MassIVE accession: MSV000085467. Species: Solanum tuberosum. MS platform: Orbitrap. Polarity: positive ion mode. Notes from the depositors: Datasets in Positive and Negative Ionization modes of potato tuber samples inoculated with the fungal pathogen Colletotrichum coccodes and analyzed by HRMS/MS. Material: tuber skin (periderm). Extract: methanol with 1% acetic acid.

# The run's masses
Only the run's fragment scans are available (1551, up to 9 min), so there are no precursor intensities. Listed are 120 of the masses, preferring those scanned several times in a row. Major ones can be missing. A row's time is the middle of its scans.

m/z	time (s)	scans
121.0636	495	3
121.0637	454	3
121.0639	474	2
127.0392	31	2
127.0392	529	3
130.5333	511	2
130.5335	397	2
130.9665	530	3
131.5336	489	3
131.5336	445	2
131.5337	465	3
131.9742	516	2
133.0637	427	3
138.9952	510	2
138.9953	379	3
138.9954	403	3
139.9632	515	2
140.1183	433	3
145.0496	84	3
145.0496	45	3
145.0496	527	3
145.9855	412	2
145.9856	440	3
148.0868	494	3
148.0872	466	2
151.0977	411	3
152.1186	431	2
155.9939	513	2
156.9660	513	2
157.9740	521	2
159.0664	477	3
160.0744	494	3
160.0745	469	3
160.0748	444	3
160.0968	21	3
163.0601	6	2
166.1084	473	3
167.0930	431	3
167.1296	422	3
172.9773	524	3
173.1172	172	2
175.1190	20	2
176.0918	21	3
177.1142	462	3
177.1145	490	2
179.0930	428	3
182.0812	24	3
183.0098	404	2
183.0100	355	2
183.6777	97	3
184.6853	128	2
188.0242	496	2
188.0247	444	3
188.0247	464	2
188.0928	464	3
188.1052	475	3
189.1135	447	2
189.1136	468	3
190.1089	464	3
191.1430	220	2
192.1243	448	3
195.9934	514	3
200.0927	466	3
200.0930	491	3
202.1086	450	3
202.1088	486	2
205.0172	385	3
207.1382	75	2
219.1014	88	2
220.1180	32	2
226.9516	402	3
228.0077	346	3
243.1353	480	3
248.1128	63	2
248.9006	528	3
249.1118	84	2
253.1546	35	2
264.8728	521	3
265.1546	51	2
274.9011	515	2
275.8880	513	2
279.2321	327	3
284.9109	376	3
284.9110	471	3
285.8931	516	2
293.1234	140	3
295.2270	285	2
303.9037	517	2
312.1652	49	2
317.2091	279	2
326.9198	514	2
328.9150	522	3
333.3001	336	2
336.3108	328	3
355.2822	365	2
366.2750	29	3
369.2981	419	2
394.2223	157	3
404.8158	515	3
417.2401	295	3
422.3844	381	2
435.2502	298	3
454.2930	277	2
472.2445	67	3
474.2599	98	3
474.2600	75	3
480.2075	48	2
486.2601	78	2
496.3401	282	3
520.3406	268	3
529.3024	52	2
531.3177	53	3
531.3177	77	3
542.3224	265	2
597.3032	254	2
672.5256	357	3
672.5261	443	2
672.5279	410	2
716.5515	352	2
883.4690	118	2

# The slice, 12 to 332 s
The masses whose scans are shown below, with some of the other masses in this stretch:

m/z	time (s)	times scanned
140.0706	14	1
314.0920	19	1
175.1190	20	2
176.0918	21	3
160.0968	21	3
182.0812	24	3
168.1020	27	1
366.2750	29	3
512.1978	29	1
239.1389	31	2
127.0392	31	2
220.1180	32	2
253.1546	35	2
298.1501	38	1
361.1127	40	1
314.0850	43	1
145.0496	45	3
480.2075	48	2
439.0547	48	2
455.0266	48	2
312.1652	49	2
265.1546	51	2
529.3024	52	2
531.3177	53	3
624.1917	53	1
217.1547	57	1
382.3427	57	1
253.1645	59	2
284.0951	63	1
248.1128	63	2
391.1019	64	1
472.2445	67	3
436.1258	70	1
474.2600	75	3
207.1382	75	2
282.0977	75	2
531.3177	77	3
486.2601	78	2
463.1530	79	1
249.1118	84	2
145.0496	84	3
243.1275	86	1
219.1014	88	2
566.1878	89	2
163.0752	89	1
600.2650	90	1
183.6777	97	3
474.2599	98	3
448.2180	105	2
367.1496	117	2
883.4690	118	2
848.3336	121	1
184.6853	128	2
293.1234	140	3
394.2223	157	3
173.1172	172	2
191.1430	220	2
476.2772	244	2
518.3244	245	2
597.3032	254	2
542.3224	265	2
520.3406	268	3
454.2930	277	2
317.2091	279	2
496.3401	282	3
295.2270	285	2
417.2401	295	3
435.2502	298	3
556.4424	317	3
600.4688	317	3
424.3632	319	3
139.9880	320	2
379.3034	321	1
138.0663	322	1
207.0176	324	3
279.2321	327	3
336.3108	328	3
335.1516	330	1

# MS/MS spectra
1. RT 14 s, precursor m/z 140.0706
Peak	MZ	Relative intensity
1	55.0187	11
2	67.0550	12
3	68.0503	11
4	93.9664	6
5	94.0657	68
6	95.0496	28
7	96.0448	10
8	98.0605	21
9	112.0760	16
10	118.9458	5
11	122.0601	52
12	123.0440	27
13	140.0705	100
Composition C7H10NO2+; not identified further.
Annotated peaks: 55.0187 = C3H3O+ (C4H7NO lost); 67.0550 = C5H7+ (C2H3NO2 lost); 68.0503 = C4H6N+ (C3H4O2 lost); 94.0657 = C6H8N+ (CH2O2 lost); 95.0496 = C6H7O+ (CH3NO lost); 96.0448 = C5H6NO+ (C2H4O lost); 98.0605 = C5H8NO+ (C2H2O lost); 112.0760 = C6H10NO+ (CO lost); 122.0601 = C7H8NO+ (H2O lost); 123.0440 = C7H7O2+ (NH3 lost); 140.0705 = precursor

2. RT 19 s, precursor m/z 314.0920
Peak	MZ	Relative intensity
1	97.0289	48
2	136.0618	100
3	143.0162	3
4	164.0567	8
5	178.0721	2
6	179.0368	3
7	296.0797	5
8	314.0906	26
Neutral formula C11H15N5O4S ([M+H]+); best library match 5'-Deoxy-5'-(methylsulfinyl)adenosine, SMILES CS(=O)CC1OC(n2cnc3c(N)ncnc32)C(O)C1O.
Annotated peaks: 97.0289 = C5H5O2+; 136.0618 = C5H6N5+ protonated adenine; 143.0162 = C6H7O2S+; 164.0567 = C6H6N5O+; 178.0721 = C7H8N5O+; 314.0906 = precursor

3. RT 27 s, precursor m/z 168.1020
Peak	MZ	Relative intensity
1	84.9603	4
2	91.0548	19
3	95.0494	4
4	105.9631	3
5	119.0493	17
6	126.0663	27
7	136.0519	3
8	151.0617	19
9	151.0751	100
Composition C9H14NO2+; not identified further. Class: Phenols.
Annotated peaks: 91.0548 = C7H7+ (C2H7NO2 lost); 119.0493 = C8H7O+; 151.0751 = C9H11O2+ (NH3 lost)

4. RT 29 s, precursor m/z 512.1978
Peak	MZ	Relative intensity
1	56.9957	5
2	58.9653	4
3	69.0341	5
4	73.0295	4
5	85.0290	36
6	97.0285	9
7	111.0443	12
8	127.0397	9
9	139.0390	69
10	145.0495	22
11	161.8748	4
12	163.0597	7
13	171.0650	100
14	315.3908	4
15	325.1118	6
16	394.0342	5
Ion C20H34NO14+, likely [M+NH4]+ of C20H30O14; structure open. Class: Organooxygen compounds.
Annotated peaks: 69.0341 = C4H5O+; 73.0295 = C3H5O2+; 85.0290 = C4H5O2+; 97.0285 = C5H5O2+; 111.0443 = C6H7O2+; 127.0397 = C6H7O3+; 139.0390 = C7H7O3+; 145.0495 = C6H9O4+; 163.0597 = C6H11O5+; 171.0650 = C8H11O4+

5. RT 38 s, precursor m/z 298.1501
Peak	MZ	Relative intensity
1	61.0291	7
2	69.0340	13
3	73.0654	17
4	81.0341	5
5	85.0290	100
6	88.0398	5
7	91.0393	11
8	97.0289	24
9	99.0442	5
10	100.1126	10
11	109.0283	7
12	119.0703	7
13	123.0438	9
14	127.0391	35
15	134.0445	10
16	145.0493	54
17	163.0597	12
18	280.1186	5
Ion C11H24NO8+, likely [M+NH4]+ of C11H20O8; structure open. Class: Fatty Acyls.
Annotated peaks: 61.0291 = C2H5O2+; 69.0340 = C4H5O+; 73.0654 = C4H9O+; 81.0341 = C5H5O+; 85.0290 = C4H5O2+; 91.0393 = C3H7O3+; 97.0289 = C5H5O2+; 99.0442 = C5H7O2+; 109.0283 = C6H5O2+; 119.0703 = C5H11O3+; 123.0438 = C7H7O2+; 127.0391 = C6H7O3+; 145.0493 = C6H9O4+; 163.0597 = C6H11O5+

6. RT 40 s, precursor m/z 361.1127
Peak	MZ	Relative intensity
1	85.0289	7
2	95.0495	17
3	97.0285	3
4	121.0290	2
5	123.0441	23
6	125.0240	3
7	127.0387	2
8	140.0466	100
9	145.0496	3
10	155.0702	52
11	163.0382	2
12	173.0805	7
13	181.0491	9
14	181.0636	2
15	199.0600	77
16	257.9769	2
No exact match. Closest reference: 1-O-(3,4,5-Trimethoxybenzoyl)-b-D-glucopyranoside, COc1cc(C(=O)OC2OC(CO)C(O)C(O)C2O)cc(OC)c1OC ([M+H]+ 375.1286), shifted by -14.0157 (-CH2). That gives C15H20O10 ([M+H]+). Suggests one CH2 fewer (demethylated form or lower homolog). The scaffold is a hypothesis.
Annotated peaks: 95.0495 = C6H7O+; 97.0285 = C5H5O2+; 123.0441 = C7H7O2+; 125.0240 = C6H5O3+; 140.0466 = C7H8O3+•; 155.0702 = C8H11O3+; 181.0491 = C9H9O4+; 199.0600 = C9H11O5+

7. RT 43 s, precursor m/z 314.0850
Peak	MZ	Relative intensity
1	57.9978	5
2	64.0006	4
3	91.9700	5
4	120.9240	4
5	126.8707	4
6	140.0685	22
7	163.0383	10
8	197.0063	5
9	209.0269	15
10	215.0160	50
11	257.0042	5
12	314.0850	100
Ion C11H17NNaO8+, likely [M+Na]+ of C11H17NO8; structure open. Class: Carboxylic acids and derivatives.
Annotated peaks: 140.0685 = C5H11NNaO2+; 163.0383 = C9H7O3+; 197.0063 = C6H6NaO6+; 209.0269 = C4H10NaO8+; 215.0160 = C6H8NaO7+ (C5H9NO lost); 314.0850 = precursor
Possible structures for C11H17NO8 [M+Na]+ (probability): 23% CC(C)C(N)C(=O)OC(CC(=O)O)(CC(=O)O)C(=O)O; 6% CC(C)C(NC(=O)C(O)(CC(=O)O)CC(=O)O)C(=O)O (in silico); 71% other

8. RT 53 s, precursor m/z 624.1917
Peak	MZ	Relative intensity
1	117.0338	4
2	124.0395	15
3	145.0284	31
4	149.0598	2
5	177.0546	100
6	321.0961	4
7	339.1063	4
Composition C28H34NO15+; not identified further.
Annotated peaks: 124.0395 = C6H6NO2+; 145.0284 = C9H5O2+; 177.0546 = C10H9O3+; 321.0961 = C16H17O7+

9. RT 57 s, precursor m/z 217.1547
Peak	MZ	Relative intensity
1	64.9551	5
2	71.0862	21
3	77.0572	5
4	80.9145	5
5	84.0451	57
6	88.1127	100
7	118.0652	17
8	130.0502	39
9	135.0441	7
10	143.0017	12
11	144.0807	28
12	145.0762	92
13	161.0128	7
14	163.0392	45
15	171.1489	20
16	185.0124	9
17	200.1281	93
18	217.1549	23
Ion C10H21N2O3+, likely [M+H]+ of C10H20N2O3; structure open. Class: Carboxylic acids and derivatives.
Annotated peaks: 71.0862 = C5H11+; 84.0451 = C4H6NO+; 88.1127 = C5H14N+; 118.0652 = C8H8N+; 130.0502 = C5H8NO3+ (C5H13N lost); 171.1489 = C9H19N2O+ (CH2O2 lost); 200.1281 = C10H18NO3+ (NH3 lost); 217.1549 = precursor
Possible structures for C10H20N2O3 [M+H]+ (probability): 17% 2-amino-5-oxo-5-(pentylamino)pentanoic acid, CCCCCNC(=O)CCC(N)C(=O)O; 8% CC(C)CCNC(=O)CCC(N)C(=O)O (in silico); 5% 2-amino-5-(2-methylbutylamino)-5-oxopentanoic acid, CCC(C)CNC(=O)CCC(N)C(=O)O (in silico); 70% other

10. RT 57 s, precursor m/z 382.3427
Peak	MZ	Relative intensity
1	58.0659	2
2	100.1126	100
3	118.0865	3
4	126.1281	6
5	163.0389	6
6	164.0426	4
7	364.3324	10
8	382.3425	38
Ion C22H44N3O2+, likely [M+H]+ of C22H43N3O2; structure open.
Annotated peaks: 100.1126 = C6H14N+; 126.1281 = C8H16N+; 364.3324 = C22H42N3O+ (H2O lost); 382.3425 = precursor

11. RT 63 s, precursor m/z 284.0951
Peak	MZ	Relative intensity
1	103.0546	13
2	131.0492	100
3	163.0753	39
Composition C13H18NO4S+; not identified further. Class: Carboxylic acids and derivatives.
Annotated peaks: 103.0546 = C8H7+; 131.0492 = C9H7O+; 163.0753 = C10H11O2+

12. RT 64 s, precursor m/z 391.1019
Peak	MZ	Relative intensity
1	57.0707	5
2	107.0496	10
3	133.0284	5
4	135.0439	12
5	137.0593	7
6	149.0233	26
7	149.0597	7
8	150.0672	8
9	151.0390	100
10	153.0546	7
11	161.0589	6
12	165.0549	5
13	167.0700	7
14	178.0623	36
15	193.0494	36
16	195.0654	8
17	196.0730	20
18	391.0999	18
Tentative composition C19H19O9+.
Annotated peaks: 57.0707 = C4H9+; 107.0496 = C7H7O+; 133.0284 = C8H5O2+; 135.0439 = C8H7O2+; 137.0593 = C8H9O2+; 149.0233 = C8H5O3+; 149.0597 = C9H9O2+; 151.0390 = C8H7O3+; 153.0546 = C8H9O3+; 165.0549 = C9H9O3+; 167.0700 = C9H11O3+; 178.0623 = C10H10O3+•; 193.0494 = C10H9O4+; 195.0654 = C10H11O4+; 196.0730 = C10H12O4+•; 391.0999 = precursor

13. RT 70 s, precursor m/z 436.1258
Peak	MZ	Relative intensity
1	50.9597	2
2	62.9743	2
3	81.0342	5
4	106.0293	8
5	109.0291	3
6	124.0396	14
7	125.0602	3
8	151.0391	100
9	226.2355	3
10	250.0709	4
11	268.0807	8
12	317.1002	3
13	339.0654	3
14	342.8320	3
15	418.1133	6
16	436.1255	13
Ion C20H22NO10+, likely [M+H]+ of C20H21NO10; structure open.
Annotated peaks: 81.0342 = C5H5O+; 106.0293 = C6H4NO+; 124.0396 = C6H6NO2+; 151.0391 = C8H7O3+; 418.1133 = C20H20NO9+ (H2O lost); 436.1255 = precursor

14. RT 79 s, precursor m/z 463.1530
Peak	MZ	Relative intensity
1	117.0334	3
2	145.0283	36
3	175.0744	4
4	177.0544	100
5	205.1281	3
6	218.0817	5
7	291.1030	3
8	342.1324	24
Ion C22H27N2O7S+, likely [M+H]+ of C22H26N2O7S; structure open. Class: Carboxylic acids and derivatives.
Annotated peaks: 145.0283 = C9H5O2+; 177.0544 = C10H9O3+; 218.0817 = C12H12NO3+
Possible structures for C22H26N2O7S [M+H]+ (probability): 14% COc1cc(C=CC(=O)NCC(SCC(N)C(=O)O)c2ccc(O)c(OC)c2)ccc1O (in silico); 86% other

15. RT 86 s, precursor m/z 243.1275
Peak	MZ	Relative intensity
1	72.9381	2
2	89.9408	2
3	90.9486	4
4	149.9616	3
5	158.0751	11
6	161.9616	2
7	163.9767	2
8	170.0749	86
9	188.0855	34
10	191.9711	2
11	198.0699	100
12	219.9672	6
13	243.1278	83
Ion C10H19N4OS+, likely [M+H]+ of C10H18N4OS; structure open.
Annotated peaks: 158.0751 = C6H12N3S+ (C4H7NO lost); 170.0749 = C7H12N3S+ (C3H7NO lost); 188.0855 = C7H14N3OS+ (C3H5N lost); 198.0699 = C8H12N3OS+ (C2H7N lost); 243.1278 = precursor
Possible structures for C10H18N4OS [M+H]+ (probability): 31% CCNC(=O)CSc1n[nH]c(C(C)(C)C)n1; 25% CN(C)C(=O)CSc1n[nH]c(C(C)(C)C)n1; 44% other

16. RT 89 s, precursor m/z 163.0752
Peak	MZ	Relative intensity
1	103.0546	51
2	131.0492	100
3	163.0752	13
Ion C10H11O2+, likely [M+H]+ of C10H10O2; structure open.
Annotated peaks: 103.0546 = C8H7+ (C2H4O2 lost); 131.0492 = C9H7O+ (CH4O lost); 163.0752 = precursor

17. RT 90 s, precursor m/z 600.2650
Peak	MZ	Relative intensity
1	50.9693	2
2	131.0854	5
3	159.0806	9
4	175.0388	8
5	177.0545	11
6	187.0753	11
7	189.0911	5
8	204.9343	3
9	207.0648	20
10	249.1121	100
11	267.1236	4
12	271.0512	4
Tentative: Lyoniresinol 9'-glucoside (C28H38O13, [M+NH4]+), COc1cc(C2c3c(cc(OC)c(O)c3OC)CC(CO)C2COC2OC(CO)C(O)C(O)C2O)cc(OC)c1O, or a close isomer. Ambiguous: COc1cc(C2c3cc(OC)c(OC4OC(CO)C(O)C(O)C4O)c(OC)c3CC(CO)C2CO)cc(OC)c1O fits too.
Annotated peaks: 131.0854 = C10H11+; 159.0806 = C11H11O+; 187.0753 = C12H11O2+; 189.0911 = C12H13O2+; 249.1121 = C14H17O4+; 267.1236 = C14H19O5+

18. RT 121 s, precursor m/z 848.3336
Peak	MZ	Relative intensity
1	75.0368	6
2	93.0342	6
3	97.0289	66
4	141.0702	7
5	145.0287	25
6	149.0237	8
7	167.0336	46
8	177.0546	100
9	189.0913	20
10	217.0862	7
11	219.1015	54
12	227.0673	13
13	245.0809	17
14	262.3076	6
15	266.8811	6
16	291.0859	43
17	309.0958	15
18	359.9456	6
Ion C41H54NO18+, likely [M+NH4]+ of C41H50O18; structure open. Class: Lignan glycosides.
Annotated peaks: 93.0342 = C6H5O+; 97.0289 = C5H5O2+; 141.0702 = C11H9+; 145.0287 = C9H5O2+; 149.0237 = C8H5O3+; 167.0336 = C8H7O4+; 177.0546 = C10H9O3+; 189.0913 = C12H13O2+; 217.0862 = C13H13O3+; 219.1015 = C13H15O3+; 245.0809 = C14H13O4+; 291.0859 = C15H15O6+

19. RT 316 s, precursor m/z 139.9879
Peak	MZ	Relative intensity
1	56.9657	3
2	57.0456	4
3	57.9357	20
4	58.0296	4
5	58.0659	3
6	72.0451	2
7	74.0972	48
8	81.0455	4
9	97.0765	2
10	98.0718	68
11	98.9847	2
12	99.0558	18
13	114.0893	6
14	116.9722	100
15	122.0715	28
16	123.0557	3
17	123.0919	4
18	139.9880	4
Likely inorganic or metal-containing ion. This scan alone may not settle the call.

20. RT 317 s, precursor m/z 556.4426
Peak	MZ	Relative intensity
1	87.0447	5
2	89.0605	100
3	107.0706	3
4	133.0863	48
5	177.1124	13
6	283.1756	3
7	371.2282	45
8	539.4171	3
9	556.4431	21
[M+NH4]+ of C28H58O9; probably Octaethylene glycol monododecyl ether, CCCCCCCCCCCCOCCOCCOCCOCCOCCOCCOCCOCCO or a near isomer. Class: Organooxygen compounds.
Annotated peaks: 87.0447 = C4H7O2+; 89.0605 = C4H9O2+; 133.0863 = C6H13O3+; 177.1124 = C8H17O4+; 371.2282 = C16H35O9+; 556.4431 = precursor

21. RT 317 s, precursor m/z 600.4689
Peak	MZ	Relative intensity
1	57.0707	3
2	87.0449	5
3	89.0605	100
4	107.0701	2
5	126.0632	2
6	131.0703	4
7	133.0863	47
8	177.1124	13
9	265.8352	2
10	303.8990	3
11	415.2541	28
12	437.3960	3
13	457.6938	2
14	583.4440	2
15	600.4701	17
[M+NH4]+ of C30H62O10; probably Polidocanol, CCCCCCCCCCCCOCCOCCOCCOCCOCCOCCOCCOCCOCCO or a near isomer. Class: Organooxygen compounds.
Annotated peaks: 87.0449 = C4H7O2+; 89.0605 = C4H9O2+; 133.0863 = C6H13O3+; 177.1124 = C8H17O4+; 415.2541 = C18H39O10+; 600.4701 = precursor

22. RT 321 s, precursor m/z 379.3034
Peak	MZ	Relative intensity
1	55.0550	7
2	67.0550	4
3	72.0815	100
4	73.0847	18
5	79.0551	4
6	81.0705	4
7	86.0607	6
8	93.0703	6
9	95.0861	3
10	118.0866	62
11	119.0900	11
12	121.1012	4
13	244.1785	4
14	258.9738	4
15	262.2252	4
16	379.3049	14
Tentative composition C23H40NO3+. What was isolated is the M+1 isotope of that ion.

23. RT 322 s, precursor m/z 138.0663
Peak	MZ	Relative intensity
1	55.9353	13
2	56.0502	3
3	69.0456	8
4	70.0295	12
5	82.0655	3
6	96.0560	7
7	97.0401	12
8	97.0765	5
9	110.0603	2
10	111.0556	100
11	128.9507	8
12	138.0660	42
Ion C6H8N3O+, likely [M+H]+ of C6H7N3O; structure open.
Annotated peaks: 69.0456 = C3H5N2+ (C3H3NO lost); 70.0295 = C3H4NO+ (C3H4N2 lost); 96.0560 = C4H6N3+ (C2H2O lost); 97.0401 = C4H5N2O+ (C2H3N lost); 111.0556 = C5H7N2O+ (HCN lost); 138.0660 = precursor
Possible structures for C6H7N3O [M+H]+ (probability): 7% N,N-bis(cyanomethyl)acetamide, CC(=O)N(CC#N)CC#N; 4% 2-[cyanomethyl(2-oxoethyl)amino]acetonitrile, N#CCN(CC#N)CC=O; 89% other

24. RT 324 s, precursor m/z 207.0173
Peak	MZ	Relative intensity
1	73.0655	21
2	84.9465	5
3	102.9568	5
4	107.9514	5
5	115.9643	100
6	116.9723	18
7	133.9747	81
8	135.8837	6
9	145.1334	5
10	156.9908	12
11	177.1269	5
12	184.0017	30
Likely inorganic or metal-containing ion.

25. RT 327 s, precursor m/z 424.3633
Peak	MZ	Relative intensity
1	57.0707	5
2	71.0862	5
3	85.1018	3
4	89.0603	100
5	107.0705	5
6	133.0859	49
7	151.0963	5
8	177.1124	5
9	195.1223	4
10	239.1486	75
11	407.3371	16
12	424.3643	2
[M+NH4]+ of C22H46O6; probably Laureth-5, CCCCCCCCCCCCOCCOCCOCCOCCOCCO or a near isomer. Class: Organooxygen compounds.
Annotated peaks: 57.0707 = C4H9+; 71.0862 = C5H11+; 107.0705 = C4H11O3+; 151.0963 = C6H15O4+; 239.1486 = C10H23O6+; 407.3371 = C22H47O6+ (NH3 lost); 424.3643 = precursor
Possible structures for C22H46O6 [M+NH4]+ (probability): 48% Laureth-5, CCCCCCCCCCCCOCCOCCOCCOCCOCCO; 17% CCCCCCCCCCC(C)OCCOCCOCCOCCOCCO; 9% CCCCCCCCCC(CC)OCCOCCOCCOCCOCCO; 4% CCCCCCCC(CCCC)OCCOCCOCCOCCOCCO; 22% other

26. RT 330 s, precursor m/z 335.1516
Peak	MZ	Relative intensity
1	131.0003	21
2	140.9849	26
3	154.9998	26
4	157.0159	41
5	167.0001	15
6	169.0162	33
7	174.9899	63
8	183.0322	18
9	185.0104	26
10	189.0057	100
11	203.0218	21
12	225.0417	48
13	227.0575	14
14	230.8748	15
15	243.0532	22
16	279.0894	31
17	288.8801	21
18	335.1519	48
Reads as nickel adduct ion (NiC18H29O2+).

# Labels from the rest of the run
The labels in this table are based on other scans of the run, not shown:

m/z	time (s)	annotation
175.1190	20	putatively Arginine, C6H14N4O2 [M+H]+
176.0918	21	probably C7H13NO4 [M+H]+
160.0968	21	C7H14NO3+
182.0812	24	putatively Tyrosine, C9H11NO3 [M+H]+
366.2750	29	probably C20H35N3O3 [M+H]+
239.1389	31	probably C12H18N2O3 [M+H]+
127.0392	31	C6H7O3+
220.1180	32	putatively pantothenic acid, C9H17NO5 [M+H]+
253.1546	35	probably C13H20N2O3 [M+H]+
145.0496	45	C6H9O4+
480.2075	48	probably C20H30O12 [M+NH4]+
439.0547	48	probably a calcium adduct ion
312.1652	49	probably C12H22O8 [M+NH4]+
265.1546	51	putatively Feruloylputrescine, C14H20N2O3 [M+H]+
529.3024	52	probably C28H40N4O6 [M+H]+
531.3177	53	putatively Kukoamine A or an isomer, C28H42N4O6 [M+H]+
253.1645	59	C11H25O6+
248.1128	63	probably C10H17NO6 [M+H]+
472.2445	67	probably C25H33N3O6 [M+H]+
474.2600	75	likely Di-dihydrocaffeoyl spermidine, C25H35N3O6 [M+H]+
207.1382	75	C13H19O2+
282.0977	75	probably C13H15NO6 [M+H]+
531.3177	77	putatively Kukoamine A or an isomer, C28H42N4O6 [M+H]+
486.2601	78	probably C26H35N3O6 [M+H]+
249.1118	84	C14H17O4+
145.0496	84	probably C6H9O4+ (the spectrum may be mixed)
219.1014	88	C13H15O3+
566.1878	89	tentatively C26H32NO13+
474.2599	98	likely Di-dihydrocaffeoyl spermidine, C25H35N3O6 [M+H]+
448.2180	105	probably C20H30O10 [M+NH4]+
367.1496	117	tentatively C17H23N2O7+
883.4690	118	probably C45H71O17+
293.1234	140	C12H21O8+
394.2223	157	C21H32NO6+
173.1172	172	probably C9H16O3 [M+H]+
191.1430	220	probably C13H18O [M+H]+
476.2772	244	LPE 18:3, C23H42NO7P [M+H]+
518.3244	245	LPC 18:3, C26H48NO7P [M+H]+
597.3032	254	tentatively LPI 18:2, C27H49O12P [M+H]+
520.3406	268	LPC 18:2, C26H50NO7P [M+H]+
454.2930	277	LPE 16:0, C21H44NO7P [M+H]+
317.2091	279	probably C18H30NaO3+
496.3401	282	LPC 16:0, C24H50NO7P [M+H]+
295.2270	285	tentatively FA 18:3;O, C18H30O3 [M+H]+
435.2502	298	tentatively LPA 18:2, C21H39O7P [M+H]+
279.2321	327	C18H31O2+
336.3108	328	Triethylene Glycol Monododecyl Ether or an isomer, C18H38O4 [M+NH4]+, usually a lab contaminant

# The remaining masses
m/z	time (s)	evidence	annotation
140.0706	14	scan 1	C7H10NO2+
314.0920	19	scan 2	putatively 5'-Deoxy-5'-(methylsulfinyl)adenosine, C11H15N5O4S [M+H]+
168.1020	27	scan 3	C9H14NO2+
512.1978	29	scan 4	probably C20H30O14 [M+NH4]+
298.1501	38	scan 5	probably C11H20O8 [M+NH4]+
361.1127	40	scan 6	probably C15H20O10 [M+H]+
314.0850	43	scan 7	probably C11H17NO8 [M+Na]+
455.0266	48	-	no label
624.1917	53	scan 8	C28H34NO15+
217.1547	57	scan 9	probably C10H20N2O3 [M+H]+
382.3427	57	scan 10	probably C22H43N3O2 [M+H]+
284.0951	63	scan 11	C13H18NO4S+
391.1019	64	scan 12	tentatively C19H19O9+
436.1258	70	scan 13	probably C20H21NO10 [M+H]+
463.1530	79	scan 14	probably C22H26N2O7S [M+H]+
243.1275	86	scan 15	probably C10H18N4OS [M+H]+
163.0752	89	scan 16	probably C10H10O2 [M+H]+
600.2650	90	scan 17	tentatively Lyoniresinol 9'-glucoside or an isomer, C28H38O13 [M+NH4]+
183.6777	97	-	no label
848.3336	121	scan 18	probably C41H50O18 [M+NH4]+
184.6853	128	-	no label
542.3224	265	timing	probably [M+Na]+ of the molecule that gives 520.3406 (LPC 18:2)
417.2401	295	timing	probably [M+H-H2O]+ of the molecule that gives 435.2502 (tentatively LPA 18:2)
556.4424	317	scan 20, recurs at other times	likely Octaethylene glycol monododecyl ether or an isomer, C28H58O9 [M+NH4]+, usually a lab contaminant (perhaps background, or a peak's tail)
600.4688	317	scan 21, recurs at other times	likely Polidocanol or an isomer, C30H62O10 [M+NH4]+, usually a lab contaminant (perhaps background, or a peak's tail)
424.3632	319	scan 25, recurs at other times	likely Laureth-5 or an isomer, C22H46O6 [M+NH4]+, usually a lab contaminant (perhaps background, or a peak's tail)
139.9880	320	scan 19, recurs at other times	probably an inorganic or metal-containing ion (perhaps background, or a peak's tail)
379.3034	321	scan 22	perhaps an isotope peak of C23H40NO3+
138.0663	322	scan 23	probably C6H7N3O [M+H]+
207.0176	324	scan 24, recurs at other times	probably an inorganic or metal-containing ion (perhaps background, or a peak's tail)
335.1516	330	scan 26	probably a nickel adduct ion

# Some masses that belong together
- At 268 s, 2 masses probably come from one molecule, LPC 18:2 (C26H50NO7P): 520.3406 [M+H]+ and 542.3224 [M+Na]+.
- At 298 s, 2 masses probably come from one molecule, tentatively LPA 18:2 (C21H39O7P): 435.2502 [M+H]+ and 417.2401 [M+H-H2O]+.